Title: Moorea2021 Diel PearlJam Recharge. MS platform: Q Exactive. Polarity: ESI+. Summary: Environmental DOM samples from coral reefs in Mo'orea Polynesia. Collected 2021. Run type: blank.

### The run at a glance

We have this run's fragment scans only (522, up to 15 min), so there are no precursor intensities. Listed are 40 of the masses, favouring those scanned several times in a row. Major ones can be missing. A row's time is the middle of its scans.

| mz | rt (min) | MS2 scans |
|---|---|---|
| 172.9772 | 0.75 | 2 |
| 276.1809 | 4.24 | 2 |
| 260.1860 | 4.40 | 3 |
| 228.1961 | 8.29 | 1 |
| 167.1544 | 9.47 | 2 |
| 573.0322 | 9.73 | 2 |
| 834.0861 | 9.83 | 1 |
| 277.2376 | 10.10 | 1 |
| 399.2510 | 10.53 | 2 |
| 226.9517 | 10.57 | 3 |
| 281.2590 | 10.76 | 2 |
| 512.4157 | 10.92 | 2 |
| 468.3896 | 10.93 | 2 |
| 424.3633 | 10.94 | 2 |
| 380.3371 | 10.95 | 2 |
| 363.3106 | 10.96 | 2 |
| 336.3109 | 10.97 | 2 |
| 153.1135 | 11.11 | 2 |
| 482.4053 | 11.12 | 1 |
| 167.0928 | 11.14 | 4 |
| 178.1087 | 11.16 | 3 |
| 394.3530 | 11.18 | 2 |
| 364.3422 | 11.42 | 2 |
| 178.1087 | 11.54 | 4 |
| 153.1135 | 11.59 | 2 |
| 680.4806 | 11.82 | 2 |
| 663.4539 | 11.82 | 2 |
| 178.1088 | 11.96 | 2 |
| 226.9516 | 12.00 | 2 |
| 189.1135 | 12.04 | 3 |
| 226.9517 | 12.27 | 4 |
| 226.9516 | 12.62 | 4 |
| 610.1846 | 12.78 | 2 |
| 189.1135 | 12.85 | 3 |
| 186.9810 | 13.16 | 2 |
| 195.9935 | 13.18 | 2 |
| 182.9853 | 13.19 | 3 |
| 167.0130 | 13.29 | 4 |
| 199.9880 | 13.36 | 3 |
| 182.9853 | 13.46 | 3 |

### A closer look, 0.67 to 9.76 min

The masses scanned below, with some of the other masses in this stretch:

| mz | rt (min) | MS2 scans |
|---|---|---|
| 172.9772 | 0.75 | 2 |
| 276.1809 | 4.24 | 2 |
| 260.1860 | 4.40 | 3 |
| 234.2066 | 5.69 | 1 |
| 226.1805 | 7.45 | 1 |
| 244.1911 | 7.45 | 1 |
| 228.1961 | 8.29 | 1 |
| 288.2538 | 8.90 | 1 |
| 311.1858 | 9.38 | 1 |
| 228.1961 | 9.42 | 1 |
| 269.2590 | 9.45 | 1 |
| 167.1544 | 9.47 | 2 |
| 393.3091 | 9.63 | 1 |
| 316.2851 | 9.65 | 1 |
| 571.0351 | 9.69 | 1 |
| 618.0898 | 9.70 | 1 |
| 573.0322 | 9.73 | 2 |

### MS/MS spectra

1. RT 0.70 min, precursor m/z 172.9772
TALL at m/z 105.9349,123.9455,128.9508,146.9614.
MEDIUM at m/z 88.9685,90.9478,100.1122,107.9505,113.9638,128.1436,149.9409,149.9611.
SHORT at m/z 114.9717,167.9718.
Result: Reads as inorganic or metal-containing ion.

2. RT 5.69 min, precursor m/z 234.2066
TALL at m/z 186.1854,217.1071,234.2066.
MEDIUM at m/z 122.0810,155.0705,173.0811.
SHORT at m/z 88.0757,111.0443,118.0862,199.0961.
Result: Tentatively N,N-bis(2-hydroxyethyl)octan-1-amine oxide, CCCCCCCC[N+]([O-])(CCO)CCO (C12H27NO3, [M+H]+).
Assigned peaks:
m/z 234.2066 C12H28NO3+ precursor
m/z 186.1854 C11H24NO+ (CH4O2 lost)
m/z 122.0810 C4H12NO3+ (C8H16 lost)
m/z 118.0862 C5H12NO2+ (C7H16O lost)
m/z 88.0757 C4H10NO+ (C8H18O2 lost)
Possible structures for C12H27NO3 [M+H]+ (probability):
N,N-bis(2-hydroxyethyl)octan-1-amine oxide, CCCCCCCC[N+]([O-])(CCO)CCO: 53%
not listed: 47%

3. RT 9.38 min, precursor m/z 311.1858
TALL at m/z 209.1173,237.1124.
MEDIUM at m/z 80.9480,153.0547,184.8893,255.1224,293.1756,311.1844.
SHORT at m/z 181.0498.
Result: Ion C17H27O5+, likely [M+H]+ of C17H26O5; structure open.
Assigned peaks:
m/z 311.1844 C17H27O5+ precursor
m/z 293.1756 C17H25O4+ (H2O lost)
m/z 255.1224 C13H19O5+ (C4H8 lost)
m/z 237.1124 C13H17O4+ (C4H10O lost)
m/z 209.1173 C12H17O3+ (C5H10O2 lost)
m/z 181.0498 C9H9O4+ (C8H18O lost)
m/z 153.0547 C8H9O3+ (C9H18O2 lost)

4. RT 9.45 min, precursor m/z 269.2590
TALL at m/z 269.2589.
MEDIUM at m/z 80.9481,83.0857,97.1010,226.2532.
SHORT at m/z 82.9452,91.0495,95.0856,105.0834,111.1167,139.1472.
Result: Losses from the precursor: HNCO to 226.2532. By mass alone: 111.1167 C8H15+, 97.1010 C7H13+, 95.0856 C7H11+, 83.0857 C6H11+. No confident formula. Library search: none.

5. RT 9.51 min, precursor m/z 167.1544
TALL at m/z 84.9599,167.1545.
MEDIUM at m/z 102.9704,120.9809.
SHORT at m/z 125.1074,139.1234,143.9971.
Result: Best ion formula, uncertain: C10H19N2+. This spectrum alone may not be enough to confirm it.

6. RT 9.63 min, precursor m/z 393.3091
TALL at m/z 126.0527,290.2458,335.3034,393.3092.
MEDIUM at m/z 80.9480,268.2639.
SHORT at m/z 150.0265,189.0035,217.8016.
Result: Likely Myristamidopropyl betaine, CCCCCCCCCCCCCC(=O)NCCC[N+](C)(C)CC(=O)[O-] or a close isomer (C21H42N2O3, [M+Na]+).
Assigned peaks:
m/z 393.3092 C21H42N2NaO3+ precursor
m/z 335.3034 C19H40N2NaO+ (C2H2O2 lost)
m/z 290.2458 C17H33NNaO+ (C4H9NO2 lost)
m/z 268.2639 C17H34NO+ (C4H8NNaO2 lost)
m/z 126.0527 C4H9NNaO2+

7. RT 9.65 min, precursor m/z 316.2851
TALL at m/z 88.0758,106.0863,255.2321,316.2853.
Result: Ion C18H38NO3+, likely [M+H]+ of C18H37NO3; structure open.
Assigned peaks:
m/z 316.2853 C18H38NO3+ precursor
m/z 255.2321 C16H31O2+ (C2H7NO lost)
m/z 106.0863 C4H12NO2+
m/z 88.0758 C4H10NO+

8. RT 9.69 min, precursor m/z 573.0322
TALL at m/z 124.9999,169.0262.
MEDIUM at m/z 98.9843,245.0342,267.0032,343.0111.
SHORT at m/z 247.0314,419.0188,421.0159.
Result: Best ion formula, uncertain: C16H33Cl4O9P2+. The selected precursor is its M+2 isotope peak.

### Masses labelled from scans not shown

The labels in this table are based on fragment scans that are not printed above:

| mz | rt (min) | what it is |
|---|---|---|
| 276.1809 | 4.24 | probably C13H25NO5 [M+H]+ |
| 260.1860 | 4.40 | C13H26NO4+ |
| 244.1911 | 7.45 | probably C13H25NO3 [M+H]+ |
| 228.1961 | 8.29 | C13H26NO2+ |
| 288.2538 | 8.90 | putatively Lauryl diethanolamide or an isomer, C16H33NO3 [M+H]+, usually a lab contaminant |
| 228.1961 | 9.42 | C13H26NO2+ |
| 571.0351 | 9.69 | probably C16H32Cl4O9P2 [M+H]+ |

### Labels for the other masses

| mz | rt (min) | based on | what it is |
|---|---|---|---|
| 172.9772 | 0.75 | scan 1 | probably an inorganic or metal-containing ion |
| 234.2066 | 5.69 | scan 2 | tentatively N,N-bis(2-hydroxyethyl)octan-1-amine oxide, C12H27NO3 [M+H]+, usually a lab contaminant |
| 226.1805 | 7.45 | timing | probably [M+H-H2O]+ of the molecule that gives 244.1911 (C13H25NO3) |
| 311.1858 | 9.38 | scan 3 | probably C17H26O5 [M+H]+ |
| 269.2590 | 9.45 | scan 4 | unknown |
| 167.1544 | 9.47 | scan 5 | tentatively C10H19N2+ |
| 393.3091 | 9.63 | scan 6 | likely Myristamidopropyl betaine or an isomer, C21H42N2O3 [M+Na]+, usually a lab contaminant |
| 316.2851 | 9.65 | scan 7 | probably C18H37NO3 [M+H]+ |
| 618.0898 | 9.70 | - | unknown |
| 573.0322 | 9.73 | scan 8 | perhaps an isotope peak of C16H33Cl4O9P2+ |

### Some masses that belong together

- At 7.45 min, 2 masses probably come from one molecule, C13H25NO3: 244.1911 [M+H]+ and 226.1805 [M+H-H2O]+.